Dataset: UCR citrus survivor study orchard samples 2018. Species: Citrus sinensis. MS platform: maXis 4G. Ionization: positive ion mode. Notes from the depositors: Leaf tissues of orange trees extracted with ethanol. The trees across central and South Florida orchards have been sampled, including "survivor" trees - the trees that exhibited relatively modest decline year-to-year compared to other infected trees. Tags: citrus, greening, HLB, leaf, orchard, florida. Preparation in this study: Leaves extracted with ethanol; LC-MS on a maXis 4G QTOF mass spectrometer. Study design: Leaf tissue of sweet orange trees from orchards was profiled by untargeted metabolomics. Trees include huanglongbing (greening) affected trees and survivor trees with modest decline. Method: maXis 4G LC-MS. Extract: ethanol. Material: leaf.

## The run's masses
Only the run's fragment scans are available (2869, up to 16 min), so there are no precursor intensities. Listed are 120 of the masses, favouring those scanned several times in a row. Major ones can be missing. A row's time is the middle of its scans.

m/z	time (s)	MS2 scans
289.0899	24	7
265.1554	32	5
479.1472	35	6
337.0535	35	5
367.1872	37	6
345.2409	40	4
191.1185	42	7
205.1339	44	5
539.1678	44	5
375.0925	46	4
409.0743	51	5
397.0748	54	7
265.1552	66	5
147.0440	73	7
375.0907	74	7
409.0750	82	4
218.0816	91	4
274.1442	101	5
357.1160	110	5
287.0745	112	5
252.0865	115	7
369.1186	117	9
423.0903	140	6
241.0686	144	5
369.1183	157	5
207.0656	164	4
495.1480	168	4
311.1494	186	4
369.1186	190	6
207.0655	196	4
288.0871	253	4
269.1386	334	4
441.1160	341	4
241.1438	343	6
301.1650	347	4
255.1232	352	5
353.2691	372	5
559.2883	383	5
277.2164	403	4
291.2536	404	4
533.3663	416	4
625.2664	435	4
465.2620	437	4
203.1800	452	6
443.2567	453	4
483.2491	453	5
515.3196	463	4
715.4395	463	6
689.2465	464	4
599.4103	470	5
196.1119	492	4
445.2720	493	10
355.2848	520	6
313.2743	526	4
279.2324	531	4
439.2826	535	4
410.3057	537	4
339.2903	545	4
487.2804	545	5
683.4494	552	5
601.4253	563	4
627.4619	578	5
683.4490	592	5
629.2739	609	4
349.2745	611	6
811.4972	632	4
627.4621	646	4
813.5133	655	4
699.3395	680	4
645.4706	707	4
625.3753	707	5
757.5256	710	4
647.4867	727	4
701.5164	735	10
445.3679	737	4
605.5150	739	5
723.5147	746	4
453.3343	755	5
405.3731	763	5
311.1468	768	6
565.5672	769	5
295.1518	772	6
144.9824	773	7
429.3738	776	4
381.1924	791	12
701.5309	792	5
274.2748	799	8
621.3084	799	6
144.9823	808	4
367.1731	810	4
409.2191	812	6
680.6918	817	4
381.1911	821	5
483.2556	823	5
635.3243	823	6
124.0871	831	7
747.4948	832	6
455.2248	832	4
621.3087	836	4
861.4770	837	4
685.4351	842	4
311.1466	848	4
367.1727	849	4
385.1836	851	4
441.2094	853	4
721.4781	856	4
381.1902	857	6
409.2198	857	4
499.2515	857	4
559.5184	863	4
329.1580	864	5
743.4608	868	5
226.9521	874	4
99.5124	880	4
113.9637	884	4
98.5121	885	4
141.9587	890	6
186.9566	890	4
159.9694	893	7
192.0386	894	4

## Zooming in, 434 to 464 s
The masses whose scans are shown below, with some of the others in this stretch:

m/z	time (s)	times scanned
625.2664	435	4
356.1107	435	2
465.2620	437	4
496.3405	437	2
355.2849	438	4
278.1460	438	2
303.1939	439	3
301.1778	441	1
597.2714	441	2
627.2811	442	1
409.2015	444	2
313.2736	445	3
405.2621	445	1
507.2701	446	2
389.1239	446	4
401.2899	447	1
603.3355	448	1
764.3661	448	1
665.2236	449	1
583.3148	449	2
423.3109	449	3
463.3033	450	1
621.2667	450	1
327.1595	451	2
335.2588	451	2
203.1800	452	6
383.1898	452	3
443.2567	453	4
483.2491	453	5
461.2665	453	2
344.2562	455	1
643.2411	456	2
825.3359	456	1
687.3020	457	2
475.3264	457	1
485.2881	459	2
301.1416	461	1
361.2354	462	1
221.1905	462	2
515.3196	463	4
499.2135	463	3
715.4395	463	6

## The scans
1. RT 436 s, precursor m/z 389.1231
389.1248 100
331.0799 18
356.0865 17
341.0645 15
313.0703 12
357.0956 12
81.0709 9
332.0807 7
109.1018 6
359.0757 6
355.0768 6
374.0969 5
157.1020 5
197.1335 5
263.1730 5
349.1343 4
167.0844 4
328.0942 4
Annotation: Ion formula C20H21O8+; adduct and structure open.

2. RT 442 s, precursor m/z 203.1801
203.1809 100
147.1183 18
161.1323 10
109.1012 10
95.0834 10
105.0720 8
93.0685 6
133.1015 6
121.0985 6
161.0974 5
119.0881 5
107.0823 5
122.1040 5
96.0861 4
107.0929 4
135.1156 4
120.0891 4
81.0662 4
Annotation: Ion formula C15H23+; adduct and structure open. A better scan would help confirm this.

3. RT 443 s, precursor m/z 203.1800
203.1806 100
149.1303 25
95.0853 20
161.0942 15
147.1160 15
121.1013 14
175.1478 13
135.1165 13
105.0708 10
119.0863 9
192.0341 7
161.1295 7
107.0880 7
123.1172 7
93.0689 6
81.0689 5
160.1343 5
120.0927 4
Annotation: Assigned product ions: 175.1478 C13H19+, 147.1160 C11H15+, 121.1013 C9H13+, 95.0853 C7H11+. Ion formula C15H23+; adduct and structure open.

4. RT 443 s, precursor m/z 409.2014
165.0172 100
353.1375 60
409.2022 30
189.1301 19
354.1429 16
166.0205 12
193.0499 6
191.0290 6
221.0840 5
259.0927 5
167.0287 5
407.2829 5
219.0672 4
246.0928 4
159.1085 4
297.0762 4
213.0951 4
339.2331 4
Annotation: Ion formula C25H29O5+; adduct and structure open. A better scan would help confirm this.

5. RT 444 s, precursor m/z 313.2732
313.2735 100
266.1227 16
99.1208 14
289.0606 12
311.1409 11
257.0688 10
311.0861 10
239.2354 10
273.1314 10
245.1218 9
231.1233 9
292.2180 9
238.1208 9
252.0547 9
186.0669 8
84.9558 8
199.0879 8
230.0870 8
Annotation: Best ion formula, uncertain: C19H37O3+. A better scan would help confirm this.

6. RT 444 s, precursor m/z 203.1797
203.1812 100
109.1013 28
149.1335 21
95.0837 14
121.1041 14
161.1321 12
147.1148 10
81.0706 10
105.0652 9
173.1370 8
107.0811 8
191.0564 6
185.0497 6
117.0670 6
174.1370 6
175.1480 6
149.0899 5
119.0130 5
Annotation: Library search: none. No formula scored well. Mass differences fit C2H4 to 175.1480, C3H6 to 161.1321. Fragments with one fitting formula: 161.1321 C12H17+, 109.1013 C8H13+.

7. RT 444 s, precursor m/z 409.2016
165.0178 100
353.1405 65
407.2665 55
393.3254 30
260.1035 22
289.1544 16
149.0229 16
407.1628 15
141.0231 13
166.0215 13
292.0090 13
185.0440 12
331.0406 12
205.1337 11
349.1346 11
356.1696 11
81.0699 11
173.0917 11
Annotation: Assigned product ions: 185.0440 C8H9O5+, 165.0178 C8H5O4+, 149.0229 C8H5O3+. Ion C25H29O5+, likely [M+H]+ of C25H28O5; structure open.

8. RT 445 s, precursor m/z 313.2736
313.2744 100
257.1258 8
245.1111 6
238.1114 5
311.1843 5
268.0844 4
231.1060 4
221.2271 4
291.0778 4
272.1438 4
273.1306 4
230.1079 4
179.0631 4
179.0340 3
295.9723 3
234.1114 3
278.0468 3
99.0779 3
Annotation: Best ion formula, uncertain: C19H37O3+. A better scan would help confirm this.

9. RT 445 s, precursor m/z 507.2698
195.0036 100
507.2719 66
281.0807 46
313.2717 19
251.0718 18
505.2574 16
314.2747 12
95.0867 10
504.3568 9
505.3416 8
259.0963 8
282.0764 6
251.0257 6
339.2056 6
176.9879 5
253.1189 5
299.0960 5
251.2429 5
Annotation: A weak lead: LPG 16:0, C22H45O9P, [M+Na]+. This ion alone may not settle the call. Confidence 0.65.

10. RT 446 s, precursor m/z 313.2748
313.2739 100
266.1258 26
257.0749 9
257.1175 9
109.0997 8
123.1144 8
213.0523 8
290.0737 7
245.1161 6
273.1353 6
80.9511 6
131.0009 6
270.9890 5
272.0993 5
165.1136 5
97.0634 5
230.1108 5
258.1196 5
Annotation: Best ion formula, uncertain: C19H37O3+. A better scan would help confirm this.

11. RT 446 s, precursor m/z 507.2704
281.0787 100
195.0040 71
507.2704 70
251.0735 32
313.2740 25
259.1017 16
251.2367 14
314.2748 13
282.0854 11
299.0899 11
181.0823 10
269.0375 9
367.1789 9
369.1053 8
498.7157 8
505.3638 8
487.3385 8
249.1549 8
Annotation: Best ion formula, uncertain: C22H45NaO9P+. Confidence 0.58. Likely class: Glycerophospholipids.

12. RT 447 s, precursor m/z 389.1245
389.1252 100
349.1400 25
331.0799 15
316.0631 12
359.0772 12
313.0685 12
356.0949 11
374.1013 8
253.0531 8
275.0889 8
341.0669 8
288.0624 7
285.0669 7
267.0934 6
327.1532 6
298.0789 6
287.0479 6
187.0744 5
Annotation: Best ion formula, uncertain: C20H21O8+. A better scan would help confirm this.

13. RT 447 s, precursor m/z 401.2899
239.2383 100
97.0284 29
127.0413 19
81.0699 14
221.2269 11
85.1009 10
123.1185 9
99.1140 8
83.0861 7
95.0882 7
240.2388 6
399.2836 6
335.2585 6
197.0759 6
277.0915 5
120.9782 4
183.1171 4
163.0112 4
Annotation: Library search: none. No formula scored well. Mass differences fit C6H12O6 to 221.2269. Fragments with one fitting formula: 97.0284 C5H5O2+, 85.1009 C6H13+, 83.0861 C6H11+, 81.0699 C6H9+.

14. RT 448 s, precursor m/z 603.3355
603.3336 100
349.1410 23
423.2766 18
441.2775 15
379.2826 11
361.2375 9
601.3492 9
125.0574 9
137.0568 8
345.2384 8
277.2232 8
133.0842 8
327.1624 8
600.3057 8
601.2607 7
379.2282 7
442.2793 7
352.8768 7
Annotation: Best ion formula, uncertain: C28H52NaO12+. A better scan would help confirm this.

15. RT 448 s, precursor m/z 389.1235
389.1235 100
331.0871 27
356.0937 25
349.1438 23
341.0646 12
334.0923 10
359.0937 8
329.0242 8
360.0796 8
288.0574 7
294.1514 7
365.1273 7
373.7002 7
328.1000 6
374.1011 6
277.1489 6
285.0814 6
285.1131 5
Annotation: Assigned ions: 341.0646 C18H13O7+, 285.1131 C17H17O4+. Best ion formula, uncertain: C20H21O8+.

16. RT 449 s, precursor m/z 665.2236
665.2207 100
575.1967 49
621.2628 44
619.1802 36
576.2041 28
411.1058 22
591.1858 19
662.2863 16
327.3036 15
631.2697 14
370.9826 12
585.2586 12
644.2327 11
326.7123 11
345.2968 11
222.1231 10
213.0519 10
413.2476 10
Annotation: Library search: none. No formula scored well. Mass differences fit C2H6O to 619.1802, HPO3 to 585.2586.

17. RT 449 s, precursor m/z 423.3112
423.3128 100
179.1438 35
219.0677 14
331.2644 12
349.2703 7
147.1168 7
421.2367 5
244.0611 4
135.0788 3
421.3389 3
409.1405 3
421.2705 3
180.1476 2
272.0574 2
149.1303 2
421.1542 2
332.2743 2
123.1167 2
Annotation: Best ion formula, uncertain: C25H43O5+. Confidence 0.82.

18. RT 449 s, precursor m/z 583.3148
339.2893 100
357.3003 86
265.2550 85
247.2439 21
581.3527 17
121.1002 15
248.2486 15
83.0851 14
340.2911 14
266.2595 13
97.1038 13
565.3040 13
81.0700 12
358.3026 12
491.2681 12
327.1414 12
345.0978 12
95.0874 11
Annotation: A weak lead: SQMG 18:1, C27H50O11S, [M+H]+.

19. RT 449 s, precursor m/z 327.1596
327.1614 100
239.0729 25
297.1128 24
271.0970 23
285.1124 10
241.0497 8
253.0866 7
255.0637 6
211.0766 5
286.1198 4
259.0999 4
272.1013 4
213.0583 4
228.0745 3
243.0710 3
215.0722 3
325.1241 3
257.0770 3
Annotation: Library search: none. No formula scored well. Mass differences fit C3H6 to 285.1124, C4H8 to 271.0970.

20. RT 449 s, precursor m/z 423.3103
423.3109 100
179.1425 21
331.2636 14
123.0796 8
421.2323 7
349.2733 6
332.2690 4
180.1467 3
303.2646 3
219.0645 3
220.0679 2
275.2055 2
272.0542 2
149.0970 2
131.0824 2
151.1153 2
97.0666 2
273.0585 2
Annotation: Ion C25H43O5+, likely [M+H]+ of C25H42O5; structure open. A better scan would help confirm this. Confidence 0.74.
Chance of each structure for C25H42O5 [M+H]+:
- CC(=O)OCC(CO)OC(=O)CC(C)CCC1(C)C(C)CCC2(C)C(C)=CCCC21 0.22
- COC1CC2C(C)(CCC(OC(C)=O)C2(C)C)C(CCC(C)CCOC(C)=O)=C1C 0.03
- none of these 0.75

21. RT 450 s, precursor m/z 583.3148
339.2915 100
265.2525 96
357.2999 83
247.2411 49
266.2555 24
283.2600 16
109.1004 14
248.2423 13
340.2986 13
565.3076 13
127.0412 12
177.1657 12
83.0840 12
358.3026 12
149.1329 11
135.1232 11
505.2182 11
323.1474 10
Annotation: Best ion formula, uncertain: C27H51O11S+. A better scan would help confirm this.

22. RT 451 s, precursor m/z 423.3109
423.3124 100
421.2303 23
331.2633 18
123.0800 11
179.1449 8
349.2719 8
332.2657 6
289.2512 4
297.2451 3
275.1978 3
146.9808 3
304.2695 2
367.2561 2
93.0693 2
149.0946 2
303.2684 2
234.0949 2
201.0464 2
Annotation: Best ion formula, uncertain: C25H43O5+.

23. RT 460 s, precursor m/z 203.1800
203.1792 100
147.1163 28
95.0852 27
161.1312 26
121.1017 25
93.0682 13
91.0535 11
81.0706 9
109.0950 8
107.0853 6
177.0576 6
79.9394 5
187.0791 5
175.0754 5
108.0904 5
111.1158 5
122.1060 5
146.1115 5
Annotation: Ion formula C15H23+; adduct and structure open.

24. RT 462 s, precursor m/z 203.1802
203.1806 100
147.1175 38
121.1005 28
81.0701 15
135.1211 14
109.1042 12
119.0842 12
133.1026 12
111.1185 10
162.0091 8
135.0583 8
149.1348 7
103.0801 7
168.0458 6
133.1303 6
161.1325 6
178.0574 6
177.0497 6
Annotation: Fragments: 161.1325 C12H17+, 147.1175 C11H15+, 121.1005 C9H13+, 81.0701 C6H9+. Best ion formula, uncertain: C15H23+.

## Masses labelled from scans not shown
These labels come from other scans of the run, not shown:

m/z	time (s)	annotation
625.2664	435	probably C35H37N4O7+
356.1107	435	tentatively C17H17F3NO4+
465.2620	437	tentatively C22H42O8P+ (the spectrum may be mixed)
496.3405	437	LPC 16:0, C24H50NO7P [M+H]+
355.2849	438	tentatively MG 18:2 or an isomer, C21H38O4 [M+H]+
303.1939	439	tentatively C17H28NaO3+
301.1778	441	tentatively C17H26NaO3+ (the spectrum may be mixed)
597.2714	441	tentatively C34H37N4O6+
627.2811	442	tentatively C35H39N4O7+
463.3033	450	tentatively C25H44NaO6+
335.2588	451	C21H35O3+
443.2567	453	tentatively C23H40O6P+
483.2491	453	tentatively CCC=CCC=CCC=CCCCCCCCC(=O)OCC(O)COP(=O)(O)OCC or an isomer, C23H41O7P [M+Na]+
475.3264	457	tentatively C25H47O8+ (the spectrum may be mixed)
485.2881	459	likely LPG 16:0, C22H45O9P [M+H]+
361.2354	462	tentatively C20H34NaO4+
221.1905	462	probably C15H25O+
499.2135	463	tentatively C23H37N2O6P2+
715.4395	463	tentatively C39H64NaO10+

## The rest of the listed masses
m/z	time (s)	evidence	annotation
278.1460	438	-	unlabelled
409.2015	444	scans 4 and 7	probably C25H28O5 [M+H]+
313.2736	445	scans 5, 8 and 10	tentatively C19H37O3+
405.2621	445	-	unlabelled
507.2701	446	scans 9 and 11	tentatively LPG 16:0, C22H45O9P [M+Na]+
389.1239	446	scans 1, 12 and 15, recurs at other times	probably C20H21O8+ (perhaps background, or a peak's tail)
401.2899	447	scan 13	unlabelled
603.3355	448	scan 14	tentatively C28H52NaO12+
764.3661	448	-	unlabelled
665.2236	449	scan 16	unlabelled
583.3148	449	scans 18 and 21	tentatively SQMG 18:1, C27H50O11S [M+H]+
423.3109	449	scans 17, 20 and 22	probably C25H42O5 [M+H]+
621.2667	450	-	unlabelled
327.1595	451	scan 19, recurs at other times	unlabelled (perhaps background, or a peak's tail)
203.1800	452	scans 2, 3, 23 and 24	probably C15H23+
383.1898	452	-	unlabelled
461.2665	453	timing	probably [M+H]+ of the molecule that gives 483.2491 (tentatively CCC=CCC=CCC=CCCCCCCCC(=O)OCC(O)COP(=O)(O)OCC or an isomer)
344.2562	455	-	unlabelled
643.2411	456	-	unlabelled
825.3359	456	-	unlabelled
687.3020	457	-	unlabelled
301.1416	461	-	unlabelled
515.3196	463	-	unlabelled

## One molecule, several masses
- At 453 s, 2 masses probably come from one molecule, tentatively CCC=CCC=CCC=CCCCCCCCC(=O)OCC(O)COP(=O)(O)OCC or an isomer (C23H41O7P): 483.2491 [M+Na]+ and 461.2665 [M+H]+.